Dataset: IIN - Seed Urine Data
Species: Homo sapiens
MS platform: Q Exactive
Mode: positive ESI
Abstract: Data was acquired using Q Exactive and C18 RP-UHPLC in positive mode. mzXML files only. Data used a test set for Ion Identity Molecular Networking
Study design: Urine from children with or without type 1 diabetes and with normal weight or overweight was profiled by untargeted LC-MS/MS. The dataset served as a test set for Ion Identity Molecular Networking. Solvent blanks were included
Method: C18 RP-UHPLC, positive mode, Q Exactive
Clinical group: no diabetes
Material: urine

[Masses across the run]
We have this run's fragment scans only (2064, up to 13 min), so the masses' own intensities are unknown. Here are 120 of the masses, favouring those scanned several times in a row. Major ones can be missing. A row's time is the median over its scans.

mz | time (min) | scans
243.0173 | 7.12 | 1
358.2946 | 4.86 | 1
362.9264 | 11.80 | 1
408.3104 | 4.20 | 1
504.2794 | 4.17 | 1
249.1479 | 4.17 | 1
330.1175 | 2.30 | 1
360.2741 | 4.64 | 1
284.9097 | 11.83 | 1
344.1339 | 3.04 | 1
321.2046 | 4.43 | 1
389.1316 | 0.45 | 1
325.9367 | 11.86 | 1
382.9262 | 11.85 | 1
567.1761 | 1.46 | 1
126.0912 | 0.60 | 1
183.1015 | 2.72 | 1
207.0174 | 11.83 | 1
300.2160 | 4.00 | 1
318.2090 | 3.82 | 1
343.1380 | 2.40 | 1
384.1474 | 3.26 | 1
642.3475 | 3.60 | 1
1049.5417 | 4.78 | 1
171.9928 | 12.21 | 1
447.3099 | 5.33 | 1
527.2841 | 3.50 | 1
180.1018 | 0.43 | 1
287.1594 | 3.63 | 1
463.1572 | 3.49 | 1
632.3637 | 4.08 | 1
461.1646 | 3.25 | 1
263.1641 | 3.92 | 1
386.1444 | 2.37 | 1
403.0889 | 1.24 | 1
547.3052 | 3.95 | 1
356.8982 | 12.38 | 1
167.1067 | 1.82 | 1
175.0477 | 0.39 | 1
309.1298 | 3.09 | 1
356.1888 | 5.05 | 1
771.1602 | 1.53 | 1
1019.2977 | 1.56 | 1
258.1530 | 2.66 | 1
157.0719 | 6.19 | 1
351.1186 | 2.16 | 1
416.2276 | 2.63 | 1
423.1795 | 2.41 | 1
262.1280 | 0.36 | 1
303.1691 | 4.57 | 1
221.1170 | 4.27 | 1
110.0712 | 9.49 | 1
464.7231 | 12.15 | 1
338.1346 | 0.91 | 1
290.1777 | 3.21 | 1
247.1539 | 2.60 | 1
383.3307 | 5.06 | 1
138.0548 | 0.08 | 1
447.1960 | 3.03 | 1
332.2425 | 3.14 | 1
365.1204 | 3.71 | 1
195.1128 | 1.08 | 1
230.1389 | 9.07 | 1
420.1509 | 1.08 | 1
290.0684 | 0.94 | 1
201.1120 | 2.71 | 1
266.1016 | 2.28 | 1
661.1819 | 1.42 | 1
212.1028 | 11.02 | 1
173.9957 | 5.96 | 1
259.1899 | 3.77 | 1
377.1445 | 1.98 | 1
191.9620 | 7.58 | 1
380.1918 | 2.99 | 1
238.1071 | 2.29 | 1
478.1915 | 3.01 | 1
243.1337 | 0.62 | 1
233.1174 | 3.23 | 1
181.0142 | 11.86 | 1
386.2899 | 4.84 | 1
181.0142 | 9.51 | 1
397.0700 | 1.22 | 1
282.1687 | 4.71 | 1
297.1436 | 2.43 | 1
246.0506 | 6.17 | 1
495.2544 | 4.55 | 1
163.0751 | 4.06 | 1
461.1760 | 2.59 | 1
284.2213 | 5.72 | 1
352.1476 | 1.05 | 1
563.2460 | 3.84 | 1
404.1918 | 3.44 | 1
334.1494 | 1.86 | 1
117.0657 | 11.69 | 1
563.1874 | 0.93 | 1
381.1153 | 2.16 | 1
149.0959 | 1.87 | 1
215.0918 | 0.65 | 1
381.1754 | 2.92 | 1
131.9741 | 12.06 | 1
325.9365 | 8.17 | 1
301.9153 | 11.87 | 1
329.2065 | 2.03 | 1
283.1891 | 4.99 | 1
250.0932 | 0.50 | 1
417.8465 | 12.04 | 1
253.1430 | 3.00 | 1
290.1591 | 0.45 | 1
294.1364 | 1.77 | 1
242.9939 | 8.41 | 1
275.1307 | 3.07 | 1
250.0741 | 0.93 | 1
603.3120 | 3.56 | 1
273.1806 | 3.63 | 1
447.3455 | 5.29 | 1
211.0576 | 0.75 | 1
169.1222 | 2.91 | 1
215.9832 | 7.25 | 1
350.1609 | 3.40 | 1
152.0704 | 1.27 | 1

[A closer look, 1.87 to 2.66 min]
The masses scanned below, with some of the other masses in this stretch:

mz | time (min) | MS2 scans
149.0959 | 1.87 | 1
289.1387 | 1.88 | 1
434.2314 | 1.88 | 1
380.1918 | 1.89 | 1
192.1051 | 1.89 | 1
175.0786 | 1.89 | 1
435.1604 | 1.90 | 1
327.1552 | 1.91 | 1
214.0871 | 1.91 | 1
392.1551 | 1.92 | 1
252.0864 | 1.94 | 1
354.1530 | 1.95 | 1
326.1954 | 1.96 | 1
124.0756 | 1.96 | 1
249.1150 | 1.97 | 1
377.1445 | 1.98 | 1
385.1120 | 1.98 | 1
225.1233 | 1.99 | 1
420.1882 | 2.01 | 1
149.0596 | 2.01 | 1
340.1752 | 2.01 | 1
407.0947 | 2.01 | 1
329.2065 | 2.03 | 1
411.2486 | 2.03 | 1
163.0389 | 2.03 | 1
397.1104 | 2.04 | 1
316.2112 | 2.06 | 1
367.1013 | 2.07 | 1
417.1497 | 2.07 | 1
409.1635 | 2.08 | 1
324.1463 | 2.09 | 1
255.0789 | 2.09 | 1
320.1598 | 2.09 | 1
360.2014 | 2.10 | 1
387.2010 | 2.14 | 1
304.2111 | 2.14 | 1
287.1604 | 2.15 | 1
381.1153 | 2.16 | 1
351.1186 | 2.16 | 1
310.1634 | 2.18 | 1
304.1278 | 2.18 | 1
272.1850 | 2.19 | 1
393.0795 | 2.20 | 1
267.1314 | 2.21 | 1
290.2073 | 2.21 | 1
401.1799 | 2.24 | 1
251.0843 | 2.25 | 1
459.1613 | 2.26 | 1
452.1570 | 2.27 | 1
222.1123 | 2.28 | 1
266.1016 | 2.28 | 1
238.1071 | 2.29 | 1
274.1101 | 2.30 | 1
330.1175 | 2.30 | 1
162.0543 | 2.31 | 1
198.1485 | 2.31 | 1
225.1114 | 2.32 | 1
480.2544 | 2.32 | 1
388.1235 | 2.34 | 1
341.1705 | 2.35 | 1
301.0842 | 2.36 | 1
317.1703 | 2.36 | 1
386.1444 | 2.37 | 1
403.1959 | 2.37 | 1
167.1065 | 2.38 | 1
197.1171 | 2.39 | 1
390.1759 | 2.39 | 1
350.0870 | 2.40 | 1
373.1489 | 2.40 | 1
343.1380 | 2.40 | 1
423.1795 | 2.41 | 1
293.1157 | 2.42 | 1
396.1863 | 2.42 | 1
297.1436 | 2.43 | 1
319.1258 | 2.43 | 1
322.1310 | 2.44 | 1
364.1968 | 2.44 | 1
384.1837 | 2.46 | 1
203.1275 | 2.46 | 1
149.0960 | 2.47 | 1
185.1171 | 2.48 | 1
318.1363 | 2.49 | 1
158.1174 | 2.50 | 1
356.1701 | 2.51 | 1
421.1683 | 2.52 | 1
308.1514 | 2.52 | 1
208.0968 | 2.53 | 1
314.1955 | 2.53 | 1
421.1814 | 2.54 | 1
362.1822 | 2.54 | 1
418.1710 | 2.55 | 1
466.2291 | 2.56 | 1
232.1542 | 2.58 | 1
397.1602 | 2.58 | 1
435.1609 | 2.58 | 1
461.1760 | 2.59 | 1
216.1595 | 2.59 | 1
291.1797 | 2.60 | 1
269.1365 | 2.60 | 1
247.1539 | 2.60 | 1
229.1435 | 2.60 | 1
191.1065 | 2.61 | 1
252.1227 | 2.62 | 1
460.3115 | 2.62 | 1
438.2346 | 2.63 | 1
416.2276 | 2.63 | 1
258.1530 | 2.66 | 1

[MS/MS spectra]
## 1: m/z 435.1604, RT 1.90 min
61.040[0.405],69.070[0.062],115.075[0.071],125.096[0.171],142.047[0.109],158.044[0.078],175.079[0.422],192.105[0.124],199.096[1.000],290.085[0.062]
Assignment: Fragments with one fitting formula: 125.096 C8H13O+, 69.070 C5H9+. Formula: undetermined. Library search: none.

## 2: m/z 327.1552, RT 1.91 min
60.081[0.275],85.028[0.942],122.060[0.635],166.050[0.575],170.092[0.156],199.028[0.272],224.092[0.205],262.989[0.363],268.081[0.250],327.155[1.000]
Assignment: Likely metal adduct ion. Confidence 0.54.

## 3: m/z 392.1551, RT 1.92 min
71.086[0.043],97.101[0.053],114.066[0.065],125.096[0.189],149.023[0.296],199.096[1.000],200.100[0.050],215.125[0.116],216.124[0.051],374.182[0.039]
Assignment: Tentative composition C16H26NO10+. Confidence 0.79.
Fragment ions:
- m/z 71.086 C5H11+
- m/z 97.101 C7H13+
- m/z 125.096 C8H13O+
- m/z 149.023 C8H5O3+
- m/z 199.096 C10H15O4+ (loss of C6H11NO6)
- m/z 216.124 C10H18NO4+ (loss of C6H8O6)

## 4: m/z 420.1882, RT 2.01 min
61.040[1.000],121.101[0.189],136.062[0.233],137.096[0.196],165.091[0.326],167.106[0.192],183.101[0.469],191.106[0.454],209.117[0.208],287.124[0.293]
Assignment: Tentative composition C18H30NO10+. This scan alone may not settle the call. Confidence 0.69.
Fragment ions:
- m/z 121.101 C9H13+
- m/z 137.096 C9H13O+
- m/z 165.091 C10H13O2+
- m/z 167.106 C10H15O2+
- m/z 183.101 C10H15O3+
- m/z 191.106 C12H15O2+
- m/z 209.117 C12H17O3+

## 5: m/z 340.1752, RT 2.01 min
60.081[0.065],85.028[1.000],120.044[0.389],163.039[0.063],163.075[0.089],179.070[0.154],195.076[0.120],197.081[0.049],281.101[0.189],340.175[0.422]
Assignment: C17H26NO6+; most likely C17H25NO6 as [M+H]+. No structure assigned. Confidence 0.84.
Fragment ions:
- m/z 60.081 C3H10N+
- m/z 85.028 C4H5O2+
- m/z 120.044 C7H6NO+
- m/z 163.039 C9H7O3+ (loss of C8H19NO3)
- m/z 163.075 C10H11O2+ (loss of C7H15NO4)
- m/z 179.070 C10H11O3+ (loss of C7H15NO3)
- m/z 197.081 C10H13O4+ (loss of C7H13NO2)
- m/z 281.101 C14H17O6+ (loss of C3H9N)
- m/z 340.175 C17H26NO6+ (precursor)

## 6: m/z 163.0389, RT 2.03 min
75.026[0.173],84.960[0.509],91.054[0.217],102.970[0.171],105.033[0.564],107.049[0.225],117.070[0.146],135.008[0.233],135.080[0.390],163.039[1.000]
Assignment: Neutral losses: C2H4 to 135.008. Fragments with one fitting formula: 91.054 C7H7+. Formula: undetermined. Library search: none.

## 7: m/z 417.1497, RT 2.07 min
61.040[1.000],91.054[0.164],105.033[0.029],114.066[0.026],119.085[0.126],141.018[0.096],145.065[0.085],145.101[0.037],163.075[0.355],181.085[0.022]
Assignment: Tentative composition C17H25N2O10+. Another ion of the same compound would help confirm this. Confidence 0.52.
Fragment ions:
- m/z 91.054 C7H7+
- m/z 119.085 C9H11+
- m/z 141.018 C6H5O4+
- m/z 145.065 C10H9O+
- m/z 163.075 C10H11O2+

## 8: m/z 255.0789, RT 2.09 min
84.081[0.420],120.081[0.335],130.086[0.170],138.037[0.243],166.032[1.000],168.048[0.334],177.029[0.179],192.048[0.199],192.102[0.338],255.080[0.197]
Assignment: Candidate ion formulas, none certain: C11H15N2O3S+ 0.53. If right, neutral C11H14N2O3S, [M+H]+. Assuming C11H15N2O3S+: assigned product ions: 192.102 C11H14NO2+, 192.048 C10H10NOS+, 177.029 C8H5N2O3+, 168.048 C8H10NOS+, 166.032 C8H8NOS+, 138.037 C7H8NS+, 130.086 C6H12NO2+, 120.081 C8H10N+, 84.081 C5H10N+. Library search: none.

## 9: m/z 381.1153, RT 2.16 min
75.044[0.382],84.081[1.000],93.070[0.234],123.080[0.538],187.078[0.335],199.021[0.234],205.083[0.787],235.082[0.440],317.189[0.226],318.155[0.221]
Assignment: Neutral losses: C6H8O6 to 205.083. Fragments with one fitting formula: 93.070 C7H9+, 84.081 C5H10N+, 75.044 C3H7O2+. Formula: undetermined. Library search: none.

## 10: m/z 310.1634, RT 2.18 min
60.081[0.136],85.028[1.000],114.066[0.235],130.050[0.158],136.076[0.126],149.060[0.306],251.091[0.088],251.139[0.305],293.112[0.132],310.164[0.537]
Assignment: Tentative composition C16H24NO5+. Confidence 0.83.
Fragment ions:
- m/z 60.081 C3H10N+
- m/z 85.028 C4H5O2+
- m/z 130.050 C5H8NO3+ (loss of C11H16O2)
- m/z 136.076 C8H10NO+ (loss of C8H14O4)
- m/z 149.060 C9H9O2+ (loss of C7H15NO3)
- m/z 251.091 C13H15O5+ (loss of C3H9N)
- m/z 310.164 C16H24NO5+ (precursor)

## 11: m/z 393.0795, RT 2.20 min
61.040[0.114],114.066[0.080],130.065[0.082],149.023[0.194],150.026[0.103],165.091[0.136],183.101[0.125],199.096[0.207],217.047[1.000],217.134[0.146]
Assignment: Tentative composition C16H18NaO10+. This scan alone may not settle the call. Confidence 0.60.
Fragment ions:
- m/z 149.023 C8H5O3+
- m/z 165.091 C10H13O2+
- m/z 183.101 C10H15O3+
- m/z 199.096 C10H15O4+ (loss of C6H3NaO6)
- m/z 217.047 C10H10NaO4+ (loss of C6H8O6)

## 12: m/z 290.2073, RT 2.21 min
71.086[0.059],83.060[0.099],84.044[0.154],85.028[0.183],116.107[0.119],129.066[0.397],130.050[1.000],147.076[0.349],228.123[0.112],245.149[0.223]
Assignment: Tentative composition C13H28N3O4+. Confidence 0.60.
Fragment ions:
- m/z 71.086 C5H11+
- m/z 83.060 C4H7N2+
- m/z 84.044 C4H6NO+
- m/z 85.028 C4H5O2+
- m/z 116.107 C6H14NO+ (loss of C7H14N2O3)
- m/z 129.066 C5H9N2O2+ (loss of C8H19NO2)
- m/z 130.050 C5H8NO3+ (loss of C8H20N2O)
- m/z 147.076 C5H11N2O3+ (loss of C8H17NO)
- m/z 245.149 C11H21N2O4+ (loss of C2H7N)

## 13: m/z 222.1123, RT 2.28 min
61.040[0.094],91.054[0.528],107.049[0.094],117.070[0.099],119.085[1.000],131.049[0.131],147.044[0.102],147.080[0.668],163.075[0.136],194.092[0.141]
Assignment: Ion formula C12H16NO3+; adduct and structure open. Confidence 1.00.
Fragment ions:
- m/z 91.054 C7H7+ (loss of C5H9NO3)
- m/z 107.049 C7H7O+ (loss of C5H9NO2)
- m/z 117.070 C9H9+ (loss of C3H7NO3)
- m/z 119.085 C9H11+ (loss of C3H5NO3)
- m/z 131.049 C9H7O+ (loss of C3H9NO2)
- m/z 147.044 C9H7O2+ (loss of C3H9NO)
- m/z 147.080 C10H11O+ (loss of C2H5NO2)
- m/z 163.075 C10H11O2+ (loss of C2H5NO)

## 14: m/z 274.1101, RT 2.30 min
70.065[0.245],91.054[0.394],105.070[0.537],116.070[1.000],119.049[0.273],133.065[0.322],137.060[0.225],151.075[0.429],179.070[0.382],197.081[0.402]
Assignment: Tentative composition C12H20NO4S+. Confidence 0.73.
Fragment ions:
- m/z 70.065 C4H8N+
- m/z 91.054 C7H7+ (loss of C5H13NO4S)
- m/z 105.070 C8H9+ (loss of C4H11NO4S)
- m/z 116.070 C5H10NO2+ (loss of C7H10O2S)
- m/z 119.049 C8H7O+
- m/z 133.065 C9H9O+
- m/z 137.060 C8H9O2+ (loss of C4H11NO2S)
- m/z 151.075 C9H11O2+ (loss of C3H9NO2S)
- m/z 179.070 C10H11O3+
- m/z 197.081 C10H13O4+ (loss of C2H7NS)

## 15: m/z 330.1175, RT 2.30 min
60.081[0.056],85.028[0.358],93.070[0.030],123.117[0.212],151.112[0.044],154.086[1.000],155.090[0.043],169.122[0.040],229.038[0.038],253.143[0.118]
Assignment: C14H20NO8+; most likely C14H19NO8 as [M+H]+. No structure assigned. Confidence 0.92.
Fragment ions:
- m/z 60.081 C3H10N+
- m/z 85.028 C4H5O2+
- m/z 123.117 C9H15+
- m/z 151.112 C10H15O+ (loss of C4H5NO7)
- m/z 154.086 C8H12NO2+ (loss of C6H8O6)

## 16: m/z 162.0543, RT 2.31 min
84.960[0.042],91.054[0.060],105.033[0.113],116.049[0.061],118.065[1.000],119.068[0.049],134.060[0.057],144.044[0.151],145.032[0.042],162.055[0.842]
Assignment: Ion formula C9H8NO2+; adduct and structure open. Confidence 1.00.
Fragment ions:
- m/z 91.054 C7H7+ (loss of C2HNO2)
- m/z 105.033 C7H5O+ (loss of C2H3NO)
- m/z 116.049 C8H6N+ (loss of CH2O2)
- m/z 118.065 C8H8N+ (loss of CO2)
- m/z 134.060 C8H8NO+ (loss of CO)
- m/z 144.044 C9H6NO+ (loss of H2O)
- m/z 162.055 C9H8NO2+ (precursor)

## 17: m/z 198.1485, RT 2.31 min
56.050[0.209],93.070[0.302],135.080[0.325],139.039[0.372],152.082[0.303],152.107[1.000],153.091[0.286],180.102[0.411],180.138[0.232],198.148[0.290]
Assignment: Ion formula C11H20NO2+; adduct and structure open. Confidence 0.92.
Fragment ions:
- m/z 56.050 C3H6N+ (loss of C8H14O2)
- m/z 93.070 C7H9+ (loss of C4H11NO2)
- m/z 135.080 C9H11O+
- m/z 152.107 C9H14NO+ (loss of C2H6O)
- m/z 153.091 C9H13O2+ (loss of C2H7N)
- m/z 180.138 C11H18NO+ (loss of H2O)
- m/z 198.148 C11H20NO2+ (precursor)

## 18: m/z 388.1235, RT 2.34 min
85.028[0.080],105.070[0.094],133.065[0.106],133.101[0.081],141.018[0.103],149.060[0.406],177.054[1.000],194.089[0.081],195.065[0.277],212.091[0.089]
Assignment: C16H22NO10+; most likely C16H18O10 as [M+NH4]+. No structure assigned. Confidence 0.99.
Fragment ions:
- m/z 85.028 C4H5O2+
- m/z 105.070 C8H9+
- m/z 133.065 C9H9O+
- m/z 133.101 C10H13+
- m/z 141.018 C6H5O4+
- m/z 149.060 C9H9O2+
- m/z 177.054 C10H9O3+
- m/z 195.065 C10H11O4+ (loss of C6H11NO6)
- m/z 212.091 C10H14NO4+ (loss of C6H8O6)
Chance of each structure for C16H18O10 [M+NH4]+:
- O=C(O)C(Cc1ccccc1)C(=O)OC1OC(C(=O)O)C(O)C(O)C1O (in silico): 13%
- O=C(CC(C(=O)O)c1ccccc1)OC1OC(C(=O)O)C(O)C(O)C1O (in silico): 5%
- not listed: 82%

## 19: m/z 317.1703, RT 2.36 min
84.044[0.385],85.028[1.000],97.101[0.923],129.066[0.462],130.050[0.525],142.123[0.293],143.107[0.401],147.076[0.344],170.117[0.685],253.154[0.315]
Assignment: C14H25N2O6+; most likely C14H24N2O6 as [M+H]+. No structure assigned. Confidence 1.00. Class: Carboxylic acids and derivatives.
Fragment ions:
- m/z 84.044 C4H6NO+
- m/z 85.028 C4H5O2+
- m/z 97.101 C7H13+
- m/z 129.066 C5H9N2O2+ (loss of C9H16O4)
- m/z 130.050 C5H8NO3+ (loss of C9H17NO3)
- m/z 142.123 C8H16NO+ (loss of C6H9NO5)
- m/z 143.107 C8H15O2+ (loss of C6H10N2O4)
- m/z 147.076 C5H11N2O3+ (loss of C9H14O3)
- m/z 170.117 C9H16NO2+ (loss of C5H9NO4)
- m/z 253.154 C13H21N2O3+ (loss of CH2O2 + H2O)

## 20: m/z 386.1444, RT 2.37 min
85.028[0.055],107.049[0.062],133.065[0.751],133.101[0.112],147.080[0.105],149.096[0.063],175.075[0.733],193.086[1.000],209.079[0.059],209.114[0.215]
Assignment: C17H24NO9+; most likely C17H20O9 as [M+NH4]+. No structure assigned. Confidence 0.97.
Fragment ions:
- m/z 85.028 C4H5O2+
- m/z 107.049 C7H7O+
- m/z 133.065 C9H9O+
- m/z 133.101 C10H13+
- m/z 147.080 C10H11O+
- m/z 149.096 C10H13O+
- m/z 175.075 C11H11O2+
- m/z 193.086 C11H13O3+ (loss of C6H11NO6)

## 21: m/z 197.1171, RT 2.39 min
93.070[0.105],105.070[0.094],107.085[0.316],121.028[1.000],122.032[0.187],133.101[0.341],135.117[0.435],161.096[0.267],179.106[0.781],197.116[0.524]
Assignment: Ion formula C11H17O3+; adduct and structure open. Possibly formed in the source. Confidence 0.92.
Fragment ions:
- m/z 93.070 C7H9+ (loss of C4H8O3)
- m/z 105.070 C8H9+ (loss of C3H8O3)
- m/z 107.085 C8H11+ (loss of C3H6O3)
- m/z 133.101 C10H13+ (loss of CH2O2 + H2O)
- m/z 135.117 C10H15+ (loss of CH2O3)
- m/z 161.096 C11H13O+ (loss of 2 H2O)
- m/z 179.106 C11H15O2+ (loss of H2O)
- m/z 197.116 C11H17O3+ (precursor)

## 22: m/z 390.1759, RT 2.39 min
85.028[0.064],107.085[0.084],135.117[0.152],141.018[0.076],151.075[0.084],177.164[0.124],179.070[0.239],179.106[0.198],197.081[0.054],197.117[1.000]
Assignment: C17H28NO9+; most likely C17H24O9 as [M+NH4]+. No structure assigned. Confidence 0.78.
Fragment ions:
- m/z 85.028 C4H5O2+
- m/z 107.085 C8H11+
- m/z 135.117 C10H15+
- m/z 141.018 C6H5O4+
- m/z 151.075 C9H11O2+
- m/z 177.164 C13H21+
- m/z 179.070 C10H11O3+
- m/z 179.106 C11H15O2+
- m/z 197.081 C10H13O4+ (loss of C7H15NO5)
- m/z 197.117 C11H17O3+ (loss of C6H11NO6)

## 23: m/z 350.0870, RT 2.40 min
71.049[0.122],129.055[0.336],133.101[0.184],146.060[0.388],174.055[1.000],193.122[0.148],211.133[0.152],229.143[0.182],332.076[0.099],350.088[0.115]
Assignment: C16H16NO8+; most likely C16H15NO8 as [M+H]+. No structure assigned. This scan alone may not settle the call. Confidence 0.85.
Fragment ions:
- m/z 71.049 C4H7O+
- m/z 129.055 C6H9O3+
- m/z 133.101 C10H13+
- m/z 146.060 C9H8NO+
- m/z 174.055 C10H8NO2+ (loss of C6H8O6)
- m/z 332.076 C16H14NO7+ (loss of H2O)
- m/z 350.088 C16H16NO8+ (precursor)

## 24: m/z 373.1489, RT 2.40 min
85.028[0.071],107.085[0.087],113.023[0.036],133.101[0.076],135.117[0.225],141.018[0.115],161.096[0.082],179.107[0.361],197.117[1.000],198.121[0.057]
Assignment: Elutes with scan 22, and the two masses fit one molecule, C17H24O9, as [M+NH4]+ there and [M+H]+ here. The ion is then C17H25O9+.
Fragment ions:
- m/z 85.028 C4H5O2+
- m/z 107.085 C8H11+
- m/z 133.101 C10H13+
- m/z 135.117 C10H15+
- m/z 141.018 C6H5O4+
- m/z 161.096 C11H13O+
- m/z 179.107 C11H15O2+ (loss of C6H10O7)
- m/z 197.117 C11H17O3+ (loss of C6H8O6)
Chance of each structure for C17H24O9 [M+H]+:
- CC1(C)CC(OC2OC(C(=O)O)C(O)C(O)C2O)CC2(C)OC(=O)C=C12 (in silico): 18%
- not listed: 82%

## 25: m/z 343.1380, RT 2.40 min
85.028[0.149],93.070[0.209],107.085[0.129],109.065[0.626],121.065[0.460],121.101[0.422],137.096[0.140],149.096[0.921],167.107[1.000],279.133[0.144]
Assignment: Ion formula C16H23O8+; adduct and structure open. Confidence 1.00.
Fragment ions:
- m/z 85.028 C4H5O2+
- m/z 93.070 C7H9+
- m/z 107.085 C8H11+
- m/z 109.065 C7H9O+
- m/z 121.065 C8H9O+
- m/z 121.101 C9H13+
- m/z 137.096 C9H13O+
- m/z 149.096 C10H13O+ (loss of C6H10O7)
- m/z 167.107 C10H15O2+ (loss of C6H8O6)

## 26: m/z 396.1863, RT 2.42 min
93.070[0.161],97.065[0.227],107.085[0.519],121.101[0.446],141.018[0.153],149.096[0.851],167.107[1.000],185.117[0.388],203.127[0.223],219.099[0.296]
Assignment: C16H30NO10+; most likely C16H26O10 as [M+NH4]+. No structure assigned. Confidence 0.99.
Fragment ions:
- m/z 93.070 C7H9+
- m/z 97.065 C6H9O+
- m/z 107.085 C8H11+
- m/z 121.101 C9H13+
- m/z 141.018 C6H5O4+
- m/z 149.096 C10H13O+
- m/z 167.107 C10H15O2+
- m/z 185.117 C10H17O3+
- m/z 203.127 C10H19O4+ (loss of C6H11NO6)

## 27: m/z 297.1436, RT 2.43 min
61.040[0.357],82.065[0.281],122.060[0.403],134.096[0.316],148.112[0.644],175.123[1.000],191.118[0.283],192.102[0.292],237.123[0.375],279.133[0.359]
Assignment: C14H21N2O5+; most likely C14H20N2O5 as [M+H]+. No structure assigned. Confidence 0.77.
Fragment ions:
- m/z 82.065 C5H8N+
- m/z 122.060 C7H8NO+ (loss of C7H13NO4)
- m/z 134.096 C9H12N+ (loss of C5H9NO5)
- m/z 148.112 C10H14N+ (loss of C4H7NO5)
- m/z 175.123 C11H15N2+ (loss of C3H6O5)
- m/z 191.118 C11H15N2O+ (loss of C3H6O4)
- m/z 192.102 C11H14NO2+ (loss of C3H7NO3)
- m/z 237.123 C12H17N2O3+ (loss of C2H4O2)
- m/z 279.133 C14H19N2O4+ (loss of H2O)
Chance of each structure for C14H20N2O5 [M+H]+:
- CC(=O)NC(CCCCn1c(C=O)ccc1CO)C(=O)O (in silico): 7%
- CC(=O)OCc1ccc(C=O)n1CCCCC(N)C(=O)O (in silico): 3%
- not listed: 90%

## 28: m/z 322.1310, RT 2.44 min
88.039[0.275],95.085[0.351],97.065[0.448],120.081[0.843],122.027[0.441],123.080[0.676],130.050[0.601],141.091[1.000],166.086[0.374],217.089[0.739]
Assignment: C13H24NO6S+; most likely C13H23NO6S as [M+H]+. No structure assigned. Confidence 0.97. Class: Carboxylic acids and derivatives.
Fragment ions:
- m/z 88.039 C3H6NO2+
- m/z 95.085 C7H11+
- m/z 97.065 C6H9O+
- m/z 120.081 C8H10N+
- m/z 122.027 C3H8NO2S+
- m/z 123.080 C8H11O+ (loss of C5H13NO5S)
- m/z 130.050 C5H8NO3+ (loss of C8H16O3S)
- m/z 141.091 C8H13O2+ (loss of C5H11NO4S)
- m/z 166.086 C9H12NO2+
- m/z 217.089 C10H17O3S+ (loss of C3H7NO3)

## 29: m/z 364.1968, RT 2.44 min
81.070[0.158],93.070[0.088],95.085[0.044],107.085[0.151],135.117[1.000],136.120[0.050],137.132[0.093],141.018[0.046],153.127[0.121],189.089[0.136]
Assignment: C16H30NO8+; most likely C16H26O8 as [M+NH4]+. No structure assigned. Confidence 0.95. Class: Organooxygen compounds.
Fragment ions:
- m/z 81.070 C6H9+
- m/z 93.070 C7H9+
- m/z 95.085 C7H11+
- m/z 107.085 C8H11+
- m/z 135.117 C10H15+
- m/z 137.132 C10H17+
- m/z 141.018 C6H5O4+
- m/z 153.127 C10H17O+

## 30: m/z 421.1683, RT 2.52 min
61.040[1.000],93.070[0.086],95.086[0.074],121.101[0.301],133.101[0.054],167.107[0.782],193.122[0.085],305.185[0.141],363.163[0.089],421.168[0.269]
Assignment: Fragments with one fitting formula: 133.101 C10H13+, 121.101 C9H13+, 95.086 C7H11+, 93.070 C7H9+. Formula: undetermined. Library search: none.

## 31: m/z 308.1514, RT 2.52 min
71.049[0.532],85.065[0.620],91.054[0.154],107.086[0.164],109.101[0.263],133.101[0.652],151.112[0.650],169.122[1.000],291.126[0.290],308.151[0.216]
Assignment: C13H26NO5S+; most likely C13H25NO5S as [M+H]+. No structure assigned. Confidence 0.96.
Fragment ions:
- m/z 71.049 C4H7O+
- m/z 85.065 C5H9O+
- m/z 91.054 C7H7+
- m/z 107.086 C8H11+
- m/z 109.101 C8H13+ (loss of C5H13NO5S)
- m/z 133.101 C10H13+
- m/z 151.112 C10H15O+
- m/z 169.122 C10H17O2+ (loss of C3H9NO3S)
- m/z 291.126 C13H23O5S+ (loss of NH3)
- m/z 308.151 C13H26NO5S+ (precursor)

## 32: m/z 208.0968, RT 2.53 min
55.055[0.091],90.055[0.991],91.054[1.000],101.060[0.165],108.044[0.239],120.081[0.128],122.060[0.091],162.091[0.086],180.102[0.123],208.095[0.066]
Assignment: C11H14NO3+; most likely C11H13NO3 as [M+H]+. No structure assigned. Confidence 0.97.
Fragment ions:
- m/z 55.055 C4H7+ (loss of C7H7NO3)
- m/z 90.055 C3H8NO2+ (loss of C8H6O)
- m/z 91.054 C7H7+ (loss of C4H7NO3)
- m/z 101.060 C5H9O2+ (loss of C6H5NO)
- m/z 108.044 C6H6NO+ (loss of C5H8O2)
- m/z 120.081 C8H10N+ (loss of C3H4O3)
- m/z 122.060 C7H8NO+ (loss of C4H6O2)
- m/z 162.091 C10H12NO+ (loss of CH2O2)
- m/z 180.102 C10H14NO2+ (loss of CO)
- m/z 208.095 C11H14NO3+ (precursor)
Chance of each structure for C11H13NO3 [M+H]+:
- phenylacetylalanine, CC(NC(=O)Cc1ccccc1)C(=O)O: 10%
- Phenylacetylglycine methyl ester, COC(=O)CNC(=O)Cc1ccccc1: 3%
- not listed: 87%

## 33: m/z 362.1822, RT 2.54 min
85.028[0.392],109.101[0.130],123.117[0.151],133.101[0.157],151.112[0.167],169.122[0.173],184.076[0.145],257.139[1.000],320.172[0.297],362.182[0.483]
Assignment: Tentative composition C16H28NO8+. Another ion of the same compound would help confirm this. Confidence 0.56.
Fragment ions:
- m/z 85.028 C4H5O2+
- m/z 109.101 C8H13+
- m/z 123.117 C9H15+
- m/z 133.101 C10H13+
- m/z 151.112 C10H15O+
- m/z 169.122 C10H17O2+ (loss of C6H11NO6)
- m/z 184.076 C12H10NO+
- m/z 257.139 C13H21O5+ (loss of C3H7NO3)
- m/z 320.172 C14H26NO7+ (loss of C2H2O)
- m/z 362.182 C16H28NO8+ (precursor)

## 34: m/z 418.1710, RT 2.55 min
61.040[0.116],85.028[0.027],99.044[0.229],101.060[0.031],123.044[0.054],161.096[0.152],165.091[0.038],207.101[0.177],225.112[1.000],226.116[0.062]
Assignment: C18H28NO10+; most likely C18H24O10 as [M+NH4]+. No structure assigned. Confidence 0.93.
Fragment ions:
- m/z 99.044 C5H7O2+
- m/z 123.044 C7H7O2+
- m/z 161.096 C11H13O+
- m/z 207.101 C12H15O3+
- m/z 225.112 C12H17O4+ (loss of C6H11NO6)

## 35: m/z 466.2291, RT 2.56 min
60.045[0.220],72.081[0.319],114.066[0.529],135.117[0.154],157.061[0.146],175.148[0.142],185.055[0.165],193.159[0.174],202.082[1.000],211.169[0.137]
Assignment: C21H32N5O7+; most likely C21H31N5O7 as [M+H]+. No structure assigned. Confidence 0.95.
Fragment ions:
- m/z 60.045 C2H6NO+
- m/z 72.081 C4H10N+
- m/z 114.066 C4H8N3O+
- m/z 135.117 C10H15+
- m/z 157.061 C6H9N2O3+
- m/z 175.148 C13H19+
- m/z 185.055 C7H9N2O4+
- m/z 193.159 C13H21O+
- m/z 202.082 C7H12N3O4+
- m/z 211.169 C13H23O2+
Chance of each structure for C21H31N5O7 [M+H]+:
- CC(C)C(NC(=O)C(CC(N)=O)NC(=O)C(N)CO)C(=O)NC(Cc1ccccc1)C(=O)O (in silico): 22%
- not listed: 78%

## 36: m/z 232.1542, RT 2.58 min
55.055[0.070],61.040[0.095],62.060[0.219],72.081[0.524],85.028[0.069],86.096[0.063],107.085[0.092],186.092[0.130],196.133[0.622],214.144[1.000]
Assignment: Ion formula C11H22NO4+; adduct and structure open. Confidence 0.98.
Fragment ions:
- m/z 55.055 C4H7+ (loss of C7H15NO4)
- m/z 62.060 C2H8NO+ (loss of C9H14O3)
- m/z 72.081 C4H10N+ (loss of C7H12O4)
- m/z 85.028 C4H5O2+ (loss of C7H17NO2)
- m/z 86.096 C5H12N+ (loss of C6H10O4)
- m/z 107.085 C8H11+
- m/z 196.133 C11H18NO2+ (loss of 2 H2O)
- m/z 214.144 C11H20NO3+ (loss of H2O)

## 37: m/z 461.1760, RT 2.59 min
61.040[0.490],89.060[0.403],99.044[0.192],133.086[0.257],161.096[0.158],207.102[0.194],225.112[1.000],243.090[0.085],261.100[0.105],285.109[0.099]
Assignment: Fragments with one fitting formula: 133.086 C6H13O3+, 99.044 C5H7O2+, 89.060 C4H9O2+. Candidate ion formulas, none certain: C19H29N2O11+ 0.45. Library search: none.

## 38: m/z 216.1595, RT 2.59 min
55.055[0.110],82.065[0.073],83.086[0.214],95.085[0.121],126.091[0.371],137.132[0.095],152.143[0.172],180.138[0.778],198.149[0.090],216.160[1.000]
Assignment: Ion formula C11H22NO3+; adduct and structure open. Confidence 1.00.
Fragment ions:
- m/z 55.055 C4H7+ (loss of C7H15NO3)
- m/z 82.065 C5H8N+ (loss of C6H14O3)
- m/z 83.086 C6H11+ (loss of C5H11NO3)
- m/z 95.085 C7H11+ (loss of C4H11NO3)
- m/z 126.091 C7H12NO+ (loss of C4H10O2)
- m/z 137.132 C10H17+ (loss of CH5NO3)
- m/z 152.143 C10H18N+ (loss of CH2O2 + H2O)
- m/z 180.138 C11H18NO+ (loss of 2 H2O)
- m/z 198.149 C11H20NO2+ (loss of H2O)
- m/z 216.160 C11H22NO3+ (precursor)

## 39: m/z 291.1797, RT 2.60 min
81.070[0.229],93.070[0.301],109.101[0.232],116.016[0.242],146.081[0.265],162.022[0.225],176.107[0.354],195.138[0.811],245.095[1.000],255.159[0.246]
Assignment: Neutral losses: 2 H2O to 255.159. Fragments with one fitting formula: 109.101 C8H13+, 93.070 C7H9+, 81.070 C6H9+. Formula: undetermined. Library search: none.

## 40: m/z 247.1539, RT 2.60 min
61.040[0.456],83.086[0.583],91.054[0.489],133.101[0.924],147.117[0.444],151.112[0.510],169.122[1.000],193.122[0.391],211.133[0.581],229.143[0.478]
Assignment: Formula C12H22O5 ([M+H]+), rings plus double bonds: 2. No structure assigned.
Fragment ions:
- m/z 83.086 C6H11+ (loss of C6H12O5)
- m/z 91.054 C7H7+
- m/z 133.101 C10H13+
- m/z 147.117 C11H15+
- m/z 151.112 C10H15O+
- m/z 169.122 C10H17O2+ (loss of C2H6O3)
- m/z 193.122 C12H17O2+ (loss of 3 H2O)
- m/z 211.133 C12H19O3+ (loss of 2 H2O)
- m/z 229.143 C12H21O4+ (loss of H2O)

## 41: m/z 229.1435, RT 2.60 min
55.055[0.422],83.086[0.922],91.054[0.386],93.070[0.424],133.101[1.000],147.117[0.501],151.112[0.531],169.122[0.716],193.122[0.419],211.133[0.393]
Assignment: Appears at about the same time as scan 40, and the two masses fit one molecule, C12H22O5, as [M+H]+ there and [M+H-H2O]+ here. From this scan alone: Neutral losses: H2O to 211.133, 2 H2O to 193.122, C2H4O2 to 169.122, C6H10O4 to 83.086. Fragments with one fitting formula: 169.122 C10H17O2+, 151.112 C10H15O+, 93.070 C7H9+, 83.086 C6H11+, 55.055 C4H7+. Formula: undetermined. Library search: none.

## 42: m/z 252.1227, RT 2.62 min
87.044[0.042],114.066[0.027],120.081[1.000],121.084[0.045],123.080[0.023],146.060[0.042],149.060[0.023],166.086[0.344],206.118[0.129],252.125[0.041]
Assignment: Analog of 3-hydroxypentanoyl phenylalanine (CCC(O)CC(=O)NC(Cc1ccccc1)C(=O)O); mass difference -14.0157, -CH2. Likely C13H17NO4, observed as [M+H]+. Most simply one CH2 fewer (demethylated form or lower homolog), position undetermined. Treat the relationship as a lead only.
Fragment ions:
- m/z 87.044 C4H7O2+ (loss of C9H11NO2)
- m/z 120.081 C8H10N+ (loss of C5H8O4)
- m/z 146.060 C9H8NO+ (loss of C4H10O3)
- m/z 149.060 C9H9O2+ (loss of C4H9NO2)
- m/z 166.086 C9H12NO2+ (loss of C4H6O2)
- m/z 206.118 C12H16NO2+ (loss of CH2O2)
- m/z 252.125 C13H18NO4+ (precursor)

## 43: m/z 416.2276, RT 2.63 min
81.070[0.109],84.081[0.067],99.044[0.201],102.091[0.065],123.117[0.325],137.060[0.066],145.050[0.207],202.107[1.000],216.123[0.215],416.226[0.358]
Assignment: C20H34NO8+; most likely C20H33NO8 as [M+H]+. No structure assigned. Confidence 0.92.
Fragment ions:
- m/z 81.070 C6H9+
- m/z 84.081 C5H10N+
- m/z 99.044 C5H7O2+
- m/z 102.091 C5H12NO+
- m/z 123.117 C9H15+
- m/z 137.060 C8H9O2+
- m/z 145.050 C6H9O4+
- m/z 202.107 C9H16NO4+
- m/z 216.123 C10H18NO4+
- m/z 416.226 C20H34NO8+ (precursor)
Chance of each structure for C20H33NO8 [M+H]+:
- COC(=O)CCC(=O)OC1CC(C)(C)N(CCOC(=O)CCC(=O)O)C(C)(C)C1 (in silico): 21%
- not listed: 79%

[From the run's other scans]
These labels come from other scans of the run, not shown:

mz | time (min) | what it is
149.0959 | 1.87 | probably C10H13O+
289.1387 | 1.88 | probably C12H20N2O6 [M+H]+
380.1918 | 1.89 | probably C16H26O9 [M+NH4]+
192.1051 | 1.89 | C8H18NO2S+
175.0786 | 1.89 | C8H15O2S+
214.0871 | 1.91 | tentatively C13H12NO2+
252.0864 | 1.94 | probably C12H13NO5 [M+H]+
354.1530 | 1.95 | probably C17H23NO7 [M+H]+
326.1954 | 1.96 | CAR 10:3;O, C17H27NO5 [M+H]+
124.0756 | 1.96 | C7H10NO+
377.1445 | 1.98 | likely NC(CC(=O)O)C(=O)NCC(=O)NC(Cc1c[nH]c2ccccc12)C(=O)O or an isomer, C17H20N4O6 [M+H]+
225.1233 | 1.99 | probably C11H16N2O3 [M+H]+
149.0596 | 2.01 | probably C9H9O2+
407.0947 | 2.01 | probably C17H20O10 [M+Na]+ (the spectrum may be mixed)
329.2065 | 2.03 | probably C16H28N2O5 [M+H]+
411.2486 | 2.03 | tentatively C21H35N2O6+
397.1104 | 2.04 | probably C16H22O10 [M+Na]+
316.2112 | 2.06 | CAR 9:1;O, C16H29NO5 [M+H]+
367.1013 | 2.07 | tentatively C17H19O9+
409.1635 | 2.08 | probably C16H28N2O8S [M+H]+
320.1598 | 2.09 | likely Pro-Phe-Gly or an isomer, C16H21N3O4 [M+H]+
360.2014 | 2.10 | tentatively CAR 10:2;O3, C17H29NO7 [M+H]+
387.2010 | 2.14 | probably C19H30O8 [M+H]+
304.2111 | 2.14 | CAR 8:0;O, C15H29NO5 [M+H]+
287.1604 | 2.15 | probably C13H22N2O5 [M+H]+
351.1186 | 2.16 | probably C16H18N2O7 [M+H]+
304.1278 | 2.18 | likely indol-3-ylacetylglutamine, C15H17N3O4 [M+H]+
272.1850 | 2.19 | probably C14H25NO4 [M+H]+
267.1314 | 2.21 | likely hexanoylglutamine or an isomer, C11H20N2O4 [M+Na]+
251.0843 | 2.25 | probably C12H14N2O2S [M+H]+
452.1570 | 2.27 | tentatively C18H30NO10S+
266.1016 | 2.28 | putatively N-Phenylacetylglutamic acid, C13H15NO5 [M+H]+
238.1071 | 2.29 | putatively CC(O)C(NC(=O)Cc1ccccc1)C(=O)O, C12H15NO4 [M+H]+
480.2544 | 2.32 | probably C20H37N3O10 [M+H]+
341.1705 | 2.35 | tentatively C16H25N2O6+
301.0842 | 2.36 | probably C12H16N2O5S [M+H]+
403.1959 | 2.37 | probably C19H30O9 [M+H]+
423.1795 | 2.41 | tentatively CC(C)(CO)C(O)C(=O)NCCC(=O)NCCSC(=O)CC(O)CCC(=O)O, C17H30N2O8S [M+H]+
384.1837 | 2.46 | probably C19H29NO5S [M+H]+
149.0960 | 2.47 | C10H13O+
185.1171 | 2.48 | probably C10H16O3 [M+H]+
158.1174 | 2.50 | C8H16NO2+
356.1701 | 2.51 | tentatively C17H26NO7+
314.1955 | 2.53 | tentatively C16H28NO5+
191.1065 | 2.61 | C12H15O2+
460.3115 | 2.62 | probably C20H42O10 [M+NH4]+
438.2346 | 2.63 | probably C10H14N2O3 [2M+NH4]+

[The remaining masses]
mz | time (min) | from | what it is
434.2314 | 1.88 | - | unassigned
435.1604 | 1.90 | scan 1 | unassigned
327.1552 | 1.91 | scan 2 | probably a metal adduct ion
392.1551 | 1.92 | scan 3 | tentatively C16H26NO10+
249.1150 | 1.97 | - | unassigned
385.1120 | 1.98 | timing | probably [M+H]+ of the molecule that gives 407.0947 (C17H20O10)
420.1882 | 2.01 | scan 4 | tentatively C18H30NO10+
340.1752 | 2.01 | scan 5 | probably C17H25NO6 [M+H]+
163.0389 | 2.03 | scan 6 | unassigned
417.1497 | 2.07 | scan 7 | tentatively C17H25N2O10+
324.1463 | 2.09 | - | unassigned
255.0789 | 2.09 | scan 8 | unassigned
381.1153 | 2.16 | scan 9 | unassigned
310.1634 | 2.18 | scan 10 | tentatively C16H24NO5+
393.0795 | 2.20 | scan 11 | tentatively C16H18NaO10+
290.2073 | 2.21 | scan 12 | tentatively C13H28N3O4+
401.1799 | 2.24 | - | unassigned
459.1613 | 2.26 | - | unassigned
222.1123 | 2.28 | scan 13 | C12H16NO3+
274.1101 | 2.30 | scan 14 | tentatively C12H20NO4S+
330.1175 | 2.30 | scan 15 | probably C14H19NO8 [M+H]+
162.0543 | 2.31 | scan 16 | C9H8NO2+
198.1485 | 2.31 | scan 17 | C11H20NO2+
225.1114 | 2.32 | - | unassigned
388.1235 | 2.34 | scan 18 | probably C16H18O10 [M+NH4]+
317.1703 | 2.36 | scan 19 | probably C14H24N2O6 [M+H]+
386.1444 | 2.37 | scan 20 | probably C17H20O9 [M+NH4]+
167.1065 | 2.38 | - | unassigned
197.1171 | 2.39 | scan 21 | probably C11H17O3+
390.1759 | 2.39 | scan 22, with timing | probably [M+NH4]+ of the molecule that gives 373.1489 (C17H24O9)
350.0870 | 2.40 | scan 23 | probably C16H15NO8 [M+H]+
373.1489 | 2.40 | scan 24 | probably C17H24O9 [M+H]+
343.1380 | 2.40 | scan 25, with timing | probably [M+H-2H2O]+ of the molecule that gives 396.1863 (C16H26O10)
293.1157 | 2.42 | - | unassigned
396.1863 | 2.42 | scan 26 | probably C16H26O10 [M+NH4]+
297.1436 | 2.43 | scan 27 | probably C14H20N2O5 [M+H]+
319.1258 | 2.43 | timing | probably [M+Na]+ of the molecule that gives 297.1436 (C14H20N2O5)
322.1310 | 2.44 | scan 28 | probably C13H23NO6S [M+H]+
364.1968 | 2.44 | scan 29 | probably C16H26O8 [M+NH4]+
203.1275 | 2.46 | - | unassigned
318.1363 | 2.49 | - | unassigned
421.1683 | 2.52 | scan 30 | unassigned
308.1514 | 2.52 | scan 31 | probably C13H25NO5S [M+H]+
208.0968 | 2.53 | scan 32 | probably C11H13NO3 [M+H]+
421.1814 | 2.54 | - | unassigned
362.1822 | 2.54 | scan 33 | tentatively C16H28NO8+
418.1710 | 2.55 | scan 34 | probably C18H24O10 [M+NH4]+
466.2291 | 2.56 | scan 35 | probably C21H31N5O7 [M+H]+
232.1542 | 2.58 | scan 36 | C11H22NO4+
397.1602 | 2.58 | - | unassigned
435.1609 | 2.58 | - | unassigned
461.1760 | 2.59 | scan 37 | unassigned
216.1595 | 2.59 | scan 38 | C11H22NO3+
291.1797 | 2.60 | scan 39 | unassigned
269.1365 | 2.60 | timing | probably [M+Na]+ of the molecule that gives 247.1539 (C12H22O5)
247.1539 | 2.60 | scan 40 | probably C12H22O5 [M+H]+
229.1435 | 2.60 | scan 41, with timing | probably [M+H-H2O]+ of the molecule that gives 247.1539 (C12H22O5)
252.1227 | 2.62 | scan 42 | probably C13H17NO4 [M+H]+
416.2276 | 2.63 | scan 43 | probably C20H33NO8 [M+H]+
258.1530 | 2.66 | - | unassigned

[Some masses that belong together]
- At 2.01 min, 2 masses probably come from one molecule, C17H20O10: 407.0947 [M+Na]+ and 385.1120 [M+H]+.
- At 2.40 min, 2 masses probably come from one molecule, C17H24O9: 373.1489 [M+H]+ and 390.1759 [M+NH4]+.
- At 2.42 min, 2 masses probably come from one molecule, C16H26O10: 396.1863 [M+NH4]+ and 343.1380 [M+H-2H2O]+.
- At 2.43 min, 2 masses probably come from one molecule, C14H20N2O5: 297.1436 [M+H]+ and 319.1258 [M+Na]+.
- At 2.60 min, 3 masses probably come from one molecule, C12H22O5: 247.1539 [M+H]+, 269.1365 [M+Na]+ and 229.1435 [M+H-H2O]+.